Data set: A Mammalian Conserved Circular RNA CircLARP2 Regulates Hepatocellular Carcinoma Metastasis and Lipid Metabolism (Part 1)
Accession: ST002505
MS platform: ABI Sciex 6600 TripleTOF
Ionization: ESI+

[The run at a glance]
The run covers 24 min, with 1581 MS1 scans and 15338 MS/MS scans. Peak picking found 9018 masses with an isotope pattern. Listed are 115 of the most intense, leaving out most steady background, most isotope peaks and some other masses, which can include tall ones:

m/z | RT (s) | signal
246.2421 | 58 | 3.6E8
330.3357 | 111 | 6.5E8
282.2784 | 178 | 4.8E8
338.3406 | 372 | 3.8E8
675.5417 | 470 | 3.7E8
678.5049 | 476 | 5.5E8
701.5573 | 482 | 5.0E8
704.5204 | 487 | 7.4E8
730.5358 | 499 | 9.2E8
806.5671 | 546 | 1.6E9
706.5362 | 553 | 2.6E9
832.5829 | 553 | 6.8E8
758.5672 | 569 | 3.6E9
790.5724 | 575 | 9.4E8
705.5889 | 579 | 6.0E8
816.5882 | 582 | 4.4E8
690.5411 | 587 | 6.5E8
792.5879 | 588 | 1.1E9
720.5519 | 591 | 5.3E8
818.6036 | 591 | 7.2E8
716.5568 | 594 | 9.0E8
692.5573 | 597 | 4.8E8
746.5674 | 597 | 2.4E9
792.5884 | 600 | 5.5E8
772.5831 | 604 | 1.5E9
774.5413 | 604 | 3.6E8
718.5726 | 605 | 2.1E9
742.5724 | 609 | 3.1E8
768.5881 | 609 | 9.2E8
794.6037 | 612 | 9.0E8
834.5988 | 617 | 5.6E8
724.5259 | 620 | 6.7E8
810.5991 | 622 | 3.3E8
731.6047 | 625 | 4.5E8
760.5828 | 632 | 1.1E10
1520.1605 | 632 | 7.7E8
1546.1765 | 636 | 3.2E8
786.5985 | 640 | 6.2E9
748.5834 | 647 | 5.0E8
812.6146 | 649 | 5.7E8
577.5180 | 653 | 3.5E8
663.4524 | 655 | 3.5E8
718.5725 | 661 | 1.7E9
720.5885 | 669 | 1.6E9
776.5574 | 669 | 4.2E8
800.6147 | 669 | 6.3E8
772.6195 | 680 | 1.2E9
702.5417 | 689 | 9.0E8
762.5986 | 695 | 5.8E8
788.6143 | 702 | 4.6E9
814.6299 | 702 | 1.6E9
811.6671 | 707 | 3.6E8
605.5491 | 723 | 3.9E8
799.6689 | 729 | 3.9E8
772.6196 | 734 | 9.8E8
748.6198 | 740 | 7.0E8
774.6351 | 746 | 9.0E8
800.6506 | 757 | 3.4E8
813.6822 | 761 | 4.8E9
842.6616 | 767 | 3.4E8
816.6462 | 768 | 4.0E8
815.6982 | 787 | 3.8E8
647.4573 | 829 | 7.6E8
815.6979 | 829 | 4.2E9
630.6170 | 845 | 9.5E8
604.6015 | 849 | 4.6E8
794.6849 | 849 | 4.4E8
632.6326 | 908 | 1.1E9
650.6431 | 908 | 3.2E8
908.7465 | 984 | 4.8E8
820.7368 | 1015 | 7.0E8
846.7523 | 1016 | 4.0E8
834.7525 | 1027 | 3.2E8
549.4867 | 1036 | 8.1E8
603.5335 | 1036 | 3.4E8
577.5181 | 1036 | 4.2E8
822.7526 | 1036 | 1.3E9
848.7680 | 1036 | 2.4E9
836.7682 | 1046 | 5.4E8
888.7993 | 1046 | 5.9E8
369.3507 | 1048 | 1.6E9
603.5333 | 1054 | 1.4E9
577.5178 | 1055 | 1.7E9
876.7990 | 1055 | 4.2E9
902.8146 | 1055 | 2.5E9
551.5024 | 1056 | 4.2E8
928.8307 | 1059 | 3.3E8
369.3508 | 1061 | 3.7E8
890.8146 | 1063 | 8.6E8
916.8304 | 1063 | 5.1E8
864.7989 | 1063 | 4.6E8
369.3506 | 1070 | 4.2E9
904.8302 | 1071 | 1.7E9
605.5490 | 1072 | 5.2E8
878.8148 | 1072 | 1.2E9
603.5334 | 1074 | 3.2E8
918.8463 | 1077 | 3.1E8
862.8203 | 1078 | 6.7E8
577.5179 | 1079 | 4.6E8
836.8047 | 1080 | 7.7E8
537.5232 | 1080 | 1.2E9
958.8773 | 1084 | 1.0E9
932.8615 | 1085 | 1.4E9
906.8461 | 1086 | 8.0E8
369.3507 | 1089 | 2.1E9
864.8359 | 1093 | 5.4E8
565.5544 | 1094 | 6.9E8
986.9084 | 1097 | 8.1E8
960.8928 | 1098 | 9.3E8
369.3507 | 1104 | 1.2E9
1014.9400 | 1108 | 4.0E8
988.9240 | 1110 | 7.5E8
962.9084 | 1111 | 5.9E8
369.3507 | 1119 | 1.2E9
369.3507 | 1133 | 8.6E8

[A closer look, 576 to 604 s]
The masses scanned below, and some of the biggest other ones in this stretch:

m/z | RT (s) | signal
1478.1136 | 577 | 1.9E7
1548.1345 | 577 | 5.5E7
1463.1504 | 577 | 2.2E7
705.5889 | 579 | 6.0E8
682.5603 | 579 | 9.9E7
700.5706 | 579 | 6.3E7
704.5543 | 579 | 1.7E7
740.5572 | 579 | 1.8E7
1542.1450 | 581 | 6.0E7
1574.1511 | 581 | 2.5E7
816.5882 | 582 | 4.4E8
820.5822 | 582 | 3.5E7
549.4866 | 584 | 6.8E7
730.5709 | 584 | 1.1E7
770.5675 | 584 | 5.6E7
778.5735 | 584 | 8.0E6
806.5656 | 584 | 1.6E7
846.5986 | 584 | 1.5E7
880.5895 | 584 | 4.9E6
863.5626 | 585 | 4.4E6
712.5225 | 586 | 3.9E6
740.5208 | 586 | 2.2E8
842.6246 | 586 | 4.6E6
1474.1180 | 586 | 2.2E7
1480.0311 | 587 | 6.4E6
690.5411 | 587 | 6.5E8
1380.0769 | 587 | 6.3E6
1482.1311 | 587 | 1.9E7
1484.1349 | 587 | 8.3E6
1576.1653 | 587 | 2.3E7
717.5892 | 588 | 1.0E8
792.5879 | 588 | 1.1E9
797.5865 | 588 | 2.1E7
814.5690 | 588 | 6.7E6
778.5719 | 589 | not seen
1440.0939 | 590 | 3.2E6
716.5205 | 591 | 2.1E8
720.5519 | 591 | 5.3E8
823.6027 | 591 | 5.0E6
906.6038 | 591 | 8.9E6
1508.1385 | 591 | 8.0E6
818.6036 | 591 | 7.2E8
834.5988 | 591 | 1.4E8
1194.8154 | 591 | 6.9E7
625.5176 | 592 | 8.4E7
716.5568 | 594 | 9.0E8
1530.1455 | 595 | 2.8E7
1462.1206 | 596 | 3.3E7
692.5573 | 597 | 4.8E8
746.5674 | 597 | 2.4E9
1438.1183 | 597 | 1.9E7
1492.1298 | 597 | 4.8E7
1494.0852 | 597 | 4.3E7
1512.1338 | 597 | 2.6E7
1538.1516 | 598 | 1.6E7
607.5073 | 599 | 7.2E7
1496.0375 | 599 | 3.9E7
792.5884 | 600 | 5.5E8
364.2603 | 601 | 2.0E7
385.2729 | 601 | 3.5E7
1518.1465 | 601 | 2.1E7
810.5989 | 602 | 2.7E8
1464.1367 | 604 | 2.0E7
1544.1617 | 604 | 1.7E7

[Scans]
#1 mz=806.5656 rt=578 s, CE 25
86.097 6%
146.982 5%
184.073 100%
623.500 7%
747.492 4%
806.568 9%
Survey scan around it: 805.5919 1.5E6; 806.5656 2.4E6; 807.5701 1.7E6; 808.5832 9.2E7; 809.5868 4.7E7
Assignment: Ion C46H81NO8P+, likely [M+H]+ of C46H80NO8P; structure open. Confidence 0.92. Likely class: Glycerophospholipids.
Peak formulas, by exact mass:
806.568 C46H81NO8P+ precursor
623.500 C34H72O7P+ (loss of C12H9NO)
184.073 C5H15NO4P+
86.097 C5H12N+

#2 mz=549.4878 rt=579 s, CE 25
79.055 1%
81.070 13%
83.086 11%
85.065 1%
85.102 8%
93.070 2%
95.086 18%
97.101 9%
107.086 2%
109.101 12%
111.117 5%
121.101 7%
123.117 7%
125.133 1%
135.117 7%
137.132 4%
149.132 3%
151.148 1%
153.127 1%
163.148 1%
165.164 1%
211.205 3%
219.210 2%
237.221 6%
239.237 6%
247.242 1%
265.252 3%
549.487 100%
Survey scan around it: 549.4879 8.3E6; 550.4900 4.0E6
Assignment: Ion formula C35H65O4+; adduct and structure open. Confidence 1.00. Likely class: Glycerolipids.
Peak formulas, by exact mass:
549.487 C35H65O4+ precursor
265.252 C18H33O+
247.242 C18H31+
239.237 C16H31O+
237.221 C16H29O+
219.210 C16H27+
211.205 C14H27O+
165.164 C12H21+
163.148 C12H19+
153.127 C10H17O+
151.148 C11H19+
149.132 C11H17+
137.132 C10H17+
135.117 C10H15+
125.133 C9H17+
123.117 C9H15+
121.101 C9H13+
111.117 C8H15+
109.101 C8H13+
107.086 C8H11+
97.101 C7H13+
95.086 C7H11+
93.070 C7H9+
85.102 C6H13+
85.065 C5H9O+
83.086 C6H11+
81.070 C6H9+
79.055 C6H7+

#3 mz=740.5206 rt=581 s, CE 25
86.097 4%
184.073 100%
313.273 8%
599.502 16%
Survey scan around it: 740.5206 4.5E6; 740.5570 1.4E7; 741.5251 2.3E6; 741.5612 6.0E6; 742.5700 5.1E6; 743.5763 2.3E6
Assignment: Ion formula C41H75NO8P+; adduct and structure open. Confidence 1.00. Likely class: Glycerophospholipids.
Peak formulas, by exact mass:
599.502 C39H67O4+ (loss of C2H8NO4P)
313.273 C19H37O3+
184.073 C5H15NO4P+

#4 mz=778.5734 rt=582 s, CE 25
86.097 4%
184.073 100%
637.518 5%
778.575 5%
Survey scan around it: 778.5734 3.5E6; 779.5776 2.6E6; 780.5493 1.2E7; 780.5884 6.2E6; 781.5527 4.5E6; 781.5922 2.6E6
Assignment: Ion formula probably C45H81NO7P+.
Peak formulas, by exact mass:
778.575 C45H81NO7P+ precursor
184.073 C5H15NO4P+

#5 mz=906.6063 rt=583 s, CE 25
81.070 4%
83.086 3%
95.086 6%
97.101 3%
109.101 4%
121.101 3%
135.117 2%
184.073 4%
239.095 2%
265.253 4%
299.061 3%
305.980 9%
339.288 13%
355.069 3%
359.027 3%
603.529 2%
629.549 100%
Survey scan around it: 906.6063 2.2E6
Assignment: Fragments are those of a phosphatidylinositol. Mass fits PI 38:3, C47H85O13P, as [M+NH4]+. Only the total of carbons and double bonds is known.
Peak formulas, by exact mass:
109.101 C8H13+
95.086 C7H11+
81.070 C6H9+

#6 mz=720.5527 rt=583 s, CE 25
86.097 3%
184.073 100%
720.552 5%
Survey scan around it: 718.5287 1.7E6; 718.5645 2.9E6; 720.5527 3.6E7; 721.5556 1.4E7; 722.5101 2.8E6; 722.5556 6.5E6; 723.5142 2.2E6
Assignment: Ion formula C39H79NO8P+; adduct and structure open. Confidence 1.00. Likely class: Glycerophospholipids.
Peak formulas, by exact mass:
720.552 C39H79NO8P+ precursor
184.073 C5H15NO4P+

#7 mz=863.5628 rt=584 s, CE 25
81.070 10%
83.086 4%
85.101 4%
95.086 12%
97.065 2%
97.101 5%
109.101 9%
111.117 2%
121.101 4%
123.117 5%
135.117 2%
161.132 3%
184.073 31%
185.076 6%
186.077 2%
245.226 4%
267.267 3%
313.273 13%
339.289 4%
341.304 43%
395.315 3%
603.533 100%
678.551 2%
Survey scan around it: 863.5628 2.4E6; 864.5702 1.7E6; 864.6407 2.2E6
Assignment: By mass alone: 109.101 C8H13+, 97.101 C7H13+, 95.086 C7H11+, 81.070 C6H9+. No formula scored well. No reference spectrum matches.

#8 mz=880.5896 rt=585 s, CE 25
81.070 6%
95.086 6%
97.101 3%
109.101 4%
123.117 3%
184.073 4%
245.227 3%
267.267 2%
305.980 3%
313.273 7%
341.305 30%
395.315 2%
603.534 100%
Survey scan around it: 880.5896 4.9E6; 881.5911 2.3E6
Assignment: [M+NH4]+ of PI 36:2, C45H83O13P (rule-based lipid annotation).
Peak formulas, by exact mass:
603.534 C39H71O4+
341.305 C21H41O3+
95.086 C7H11+
81.070 C6H9+

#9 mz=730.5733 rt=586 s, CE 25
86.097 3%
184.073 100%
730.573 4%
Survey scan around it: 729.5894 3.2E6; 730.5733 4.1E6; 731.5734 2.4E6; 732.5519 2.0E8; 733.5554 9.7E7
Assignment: Ion formula probably C41H81NO7P+.
Peak formulas, by exact mass:
730.573 C41H81NO7P+ precursor
184.073 C5H15NO4P+

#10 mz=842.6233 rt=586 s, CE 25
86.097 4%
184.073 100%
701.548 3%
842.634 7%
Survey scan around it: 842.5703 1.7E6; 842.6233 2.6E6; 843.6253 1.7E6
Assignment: Ion formula probably C47H89NO9P+.
Peak formulas, by exact mass:
842.634 C47H89NO9P+ precursor
184.073 C5H15NO4P+

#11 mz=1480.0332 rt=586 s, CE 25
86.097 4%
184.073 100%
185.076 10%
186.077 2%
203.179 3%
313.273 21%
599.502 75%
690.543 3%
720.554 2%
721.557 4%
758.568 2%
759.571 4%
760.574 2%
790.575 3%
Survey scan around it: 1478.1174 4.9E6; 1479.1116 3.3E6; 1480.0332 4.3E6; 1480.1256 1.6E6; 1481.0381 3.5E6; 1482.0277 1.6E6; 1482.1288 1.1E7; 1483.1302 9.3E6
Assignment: Probably PE 36:4, C41H74NO8P, as [2M+H]+. This ion alone may not settle the call. Confidence 0.73.
Peak formulas, by exact mass:
184.073 C5H15NO4P+

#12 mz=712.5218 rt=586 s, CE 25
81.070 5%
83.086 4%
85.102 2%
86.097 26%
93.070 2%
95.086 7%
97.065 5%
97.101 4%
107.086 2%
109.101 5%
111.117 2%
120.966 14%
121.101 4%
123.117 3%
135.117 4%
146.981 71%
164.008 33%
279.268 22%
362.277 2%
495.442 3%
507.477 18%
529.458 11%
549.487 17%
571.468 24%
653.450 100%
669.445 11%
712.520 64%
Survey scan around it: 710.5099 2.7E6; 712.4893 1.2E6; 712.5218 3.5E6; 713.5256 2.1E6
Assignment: Losses from the precursor: C3H9N to 653.450. By mass alone: 95.086 C7H11+, 86.097 C5H12N+, 81.070 C6H9+. Ranked ion formulas (unconfirmed): C38H76NNaO7P+, score 0.30. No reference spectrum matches.

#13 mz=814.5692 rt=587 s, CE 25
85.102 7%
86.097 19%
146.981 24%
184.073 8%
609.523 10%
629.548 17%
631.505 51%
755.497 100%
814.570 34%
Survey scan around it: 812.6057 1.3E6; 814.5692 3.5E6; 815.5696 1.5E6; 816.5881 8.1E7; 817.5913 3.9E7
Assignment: Probably PC O-38:6, C46H82NO7P, as [M+Na]+. Confidence 0.90.
Peak formulas, by exact mass:
814.570 C46H82NNaO7P+ precursor
755.497 C43H73NaO7P+ (loss of C3H9N)
629.548 C39H74NaO4+ (loss of C7H8NO3P)
146.981 C2H5NaO4P+
86.097 C5H12N+
85.102 C6H13+

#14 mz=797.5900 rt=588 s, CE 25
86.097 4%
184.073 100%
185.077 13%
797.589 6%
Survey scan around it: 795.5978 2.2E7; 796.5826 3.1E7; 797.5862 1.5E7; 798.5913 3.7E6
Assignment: Ion formula probably C45H83NO8P+.

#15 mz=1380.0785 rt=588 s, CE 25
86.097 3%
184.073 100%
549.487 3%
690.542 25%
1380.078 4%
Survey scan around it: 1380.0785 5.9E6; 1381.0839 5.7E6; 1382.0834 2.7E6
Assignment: Probably PC O-30:1, C38H76NO7P, as [2M+H]+. This ion alone may not settle the call. Confidence 0.81.
Peak formulas, by exact mass:
1380.078 C76H153N2O14P2+ precursor
184.073 C5H15NO4P+

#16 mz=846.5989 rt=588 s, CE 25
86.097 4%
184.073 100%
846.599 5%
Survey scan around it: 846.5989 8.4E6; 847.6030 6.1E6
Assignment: Ion C49H85NO8P+, likely [M+H]+ of C49H84NO8P; structure open. Confidence 0.81. Likely class: Glycerophospholipids.
Peak formulas, by exact mass:
846.599 C49H85NO8P+ precursor
184.073 C5H15NO4P+

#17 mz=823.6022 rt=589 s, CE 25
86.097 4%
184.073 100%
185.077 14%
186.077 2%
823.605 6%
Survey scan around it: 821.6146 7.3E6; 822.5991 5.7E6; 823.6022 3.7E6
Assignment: Ion formula probably C47H85NO8P+.

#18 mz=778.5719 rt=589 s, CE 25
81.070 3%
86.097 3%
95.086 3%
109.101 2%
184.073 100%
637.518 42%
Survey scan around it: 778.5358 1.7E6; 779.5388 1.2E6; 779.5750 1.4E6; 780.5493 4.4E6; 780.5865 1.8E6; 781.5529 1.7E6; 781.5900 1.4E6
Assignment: Ion formula C45H81NO7P+; adduct and structure open. Confidence 0.96. Likely class: Glycerophospholipids.
Peak formulas, by exact mass:
184.073 C5H15NO4P+

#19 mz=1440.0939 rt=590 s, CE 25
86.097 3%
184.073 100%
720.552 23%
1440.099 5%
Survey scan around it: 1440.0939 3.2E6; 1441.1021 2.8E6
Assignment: Probably PC 31:0, C39H78NO8P, as [2M+H]+. This ion alone may not settle the call. Confidence 0.85.
Peak formulas, by exact mass:
1440.099 C78H157N2O16P2+ precursor
184.073 C5H15NO4P+

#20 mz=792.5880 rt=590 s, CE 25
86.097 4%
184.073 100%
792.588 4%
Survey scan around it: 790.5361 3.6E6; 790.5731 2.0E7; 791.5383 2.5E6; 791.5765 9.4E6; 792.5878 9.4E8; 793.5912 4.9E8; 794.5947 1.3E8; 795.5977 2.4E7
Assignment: Appears at about the same time as scan 13, and together they fit one molecule, C46H82NO7P, as [M+Na]+ there and [M+H]+ here. Probably PC O-38:6, C46H82NO7P, as [M+H]+. Confidence 0.87.
Peak formulas, by exact mass:
792.588 C46H83NO7P+ precursor
184.073 C5H15NO4P+

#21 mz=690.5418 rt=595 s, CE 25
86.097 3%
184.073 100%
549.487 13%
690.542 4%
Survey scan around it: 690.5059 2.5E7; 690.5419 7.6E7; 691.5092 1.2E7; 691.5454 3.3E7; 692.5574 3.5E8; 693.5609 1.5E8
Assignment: Comes out with scan 15, and together they fit one molecule, C38H76NO7P, as [2M+H]+ there and [M+H]+ here. Level 3: PC O-30:1 | C38H76NO7P | [M+H]+. Sum composition; the individual chains are not resolved.
Peak formulas, by exact mass:
690.542 C38H77NO7P+ precursor
549.487 C35H65O4+
184.073 C5H15NO4P+

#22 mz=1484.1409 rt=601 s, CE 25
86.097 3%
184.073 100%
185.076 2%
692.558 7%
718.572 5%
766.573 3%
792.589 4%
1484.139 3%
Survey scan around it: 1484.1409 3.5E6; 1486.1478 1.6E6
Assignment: Probably PC O-34:3, C42H80NO7P, as [2M+H]+. This ion alone may not settle the call. Confidence 0.78.
Peak formulas, by exact mass:
1484.139 C84H161N2O14P2+ precursor
184.073 C5H15NO4P+

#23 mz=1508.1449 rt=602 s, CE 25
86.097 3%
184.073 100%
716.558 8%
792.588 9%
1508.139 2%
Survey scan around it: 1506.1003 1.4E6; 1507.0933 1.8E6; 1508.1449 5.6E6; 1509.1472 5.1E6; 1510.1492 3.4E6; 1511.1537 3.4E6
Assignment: Ion formula probably C86H161N2O14P2+.
Peak formulas, by exact mass:
1508.139 C86H161N2O14P2+ precursor
184.073 C5H15NO4P+

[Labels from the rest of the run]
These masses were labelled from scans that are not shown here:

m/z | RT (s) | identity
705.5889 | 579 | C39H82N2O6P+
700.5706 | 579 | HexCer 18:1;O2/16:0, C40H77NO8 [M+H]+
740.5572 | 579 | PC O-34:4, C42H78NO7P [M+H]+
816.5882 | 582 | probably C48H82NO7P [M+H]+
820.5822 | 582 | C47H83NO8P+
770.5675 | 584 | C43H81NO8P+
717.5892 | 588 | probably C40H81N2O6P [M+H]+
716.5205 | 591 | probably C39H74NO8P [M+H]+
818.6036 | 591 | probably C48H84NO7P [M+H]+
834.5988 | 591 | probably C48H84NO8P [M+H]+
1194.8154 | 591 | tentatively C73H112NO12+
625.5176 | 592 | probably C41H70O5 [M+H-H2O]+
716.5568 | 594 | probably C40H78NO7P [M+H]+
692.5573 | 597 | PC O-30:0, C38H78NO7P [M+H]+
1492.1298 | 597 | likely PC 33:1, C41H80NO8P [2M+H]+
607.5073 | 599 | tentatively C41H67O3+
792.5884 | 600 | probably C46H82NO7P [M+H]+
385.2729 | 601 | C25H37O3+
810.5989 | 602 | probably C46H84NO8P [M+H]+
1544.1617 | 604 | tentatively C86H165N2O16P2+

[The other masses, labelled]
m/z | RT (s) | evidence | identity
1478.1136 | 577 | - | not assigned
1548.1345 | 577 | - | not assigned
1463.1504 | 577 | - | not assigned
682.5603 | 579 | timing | probably [M+H-H2O]+ of the molecule that gives 700.5706 (HexCer 18:1;O2/16:0)
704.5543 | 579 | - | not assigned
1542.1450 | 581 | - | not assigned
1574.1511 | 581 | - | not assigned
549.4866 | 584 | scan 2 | C35H65O4+
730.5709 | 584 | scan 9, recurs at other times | tentatively C41H81NO7P+ (perhaps background, or a peak's tail)
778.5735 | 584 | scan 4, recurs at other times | tentatively C45H81NO7P+ (perhaps background, or a peak's tail)
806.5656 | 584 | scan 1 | probably C46H80NO8P [M+H]+
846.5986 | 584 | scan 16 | probably C49H84NO8P [M+H]+
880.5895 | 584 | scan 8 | PI 36:2, C45H83O13P [M+NH4]+
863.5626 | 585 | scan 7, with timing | probably [M+H]+ of the molecule that gives 880.5895 (PI 36:2)
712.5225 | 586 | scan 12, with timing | probably [M+Na]+ of the molecule that gives 690.5411 (PC O-30:1)
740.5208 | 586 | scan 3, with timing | probably [M+H]+ of the molecule that gives 1480.0311 (likely PE 36:4)
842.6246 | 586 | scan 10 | tentatively C47H89NO9P+
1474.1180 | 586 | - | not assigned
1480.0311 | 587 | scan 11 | likely PE 36:4, C41H74NO8P [2M+H]+
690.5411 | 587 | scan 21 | PC O-30:1, C38H76NO7P [M+H]+
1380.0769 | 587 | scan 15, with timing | probably [2M+H]+ of the molecule that gives 690.5411 (PC O-30:1)
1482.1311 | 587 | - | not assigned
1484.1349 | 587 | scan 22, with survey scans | probably an isotope peak of 1482.1311, and not the ion that its scan alone suggests
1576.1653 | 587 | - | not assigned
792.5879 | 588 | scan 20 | likely PC O-38:6, C46H82NO7P [M+H]+
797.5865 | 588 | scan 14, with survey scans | probably an isotope peak of 796.5823
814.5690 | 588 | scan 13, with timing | probably [M+Na]+ of the molecule that gives 792.5879 (likely PC O-38:6)
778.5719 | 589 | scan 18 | C45H81NO7P+ (not in the survey scan, so doubtful)
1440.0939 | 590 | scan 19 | likely PC 31:0, C39H78NO8P [2M+H]+
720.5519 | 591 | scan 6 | C39H79NO8P+
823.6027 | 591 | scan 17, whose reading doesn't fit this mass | not assigned
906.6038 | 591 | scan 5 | PI 38:3, C47H85O13P [M+NH4]+
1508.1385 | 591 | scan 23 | tentatively C86H161N2O14P2+
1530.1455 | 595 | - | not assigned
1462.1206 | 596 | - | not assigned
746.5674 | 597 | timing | probably [M+H]+ of the molecule that gives 1492.1298 (likely PC 33:1)
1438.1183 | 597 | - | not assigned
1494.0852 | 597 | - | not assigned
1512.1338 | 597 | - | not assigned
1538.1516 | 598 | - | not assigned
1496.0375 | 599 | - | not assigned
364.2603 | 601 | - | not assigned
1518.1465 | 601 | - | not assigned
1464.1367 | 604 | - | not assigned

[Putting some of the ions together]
- At 579 s, 2 masses probably come from one molecule, HexCer 18:1;O2/16:0 (C40H77NO8): 700.5706 [M+H]+ and 682.5603 [M+H-H2O]+.
- At 584 s, 2 masses probably come from one molecule, PI 36:2 (C45H83O13P): 880.5895 [M+NH4]+ and 863.5626 [M+H]+.
- At 587 s, 2 masses probably come from one molecule, likely PE 36:4 (C41H74NO8P): 1480.0311 [2M+H]+ and 740.5208 [M+H]+.
- At 587 s, 3 masses probably come from one molecule, PC O-30:1 (C38H76NO7P): 690.5411 [M+H]+, 712.5225 [M+Na]+ and 1380.0769 [2M+H]+.
- At 588 s, 2 masses probably come from one molecule, likely PC O-38:6 (C46H82NO7P): 792.5879 [M+H]+ and 814.5690 [M+Na]+.
- At 597 s, 2 masses probably come from one molecule, likely PC 33:1 (C41H80NO8P): 1492.1298 [2M+H]+ and 746.5674 [M+H]+.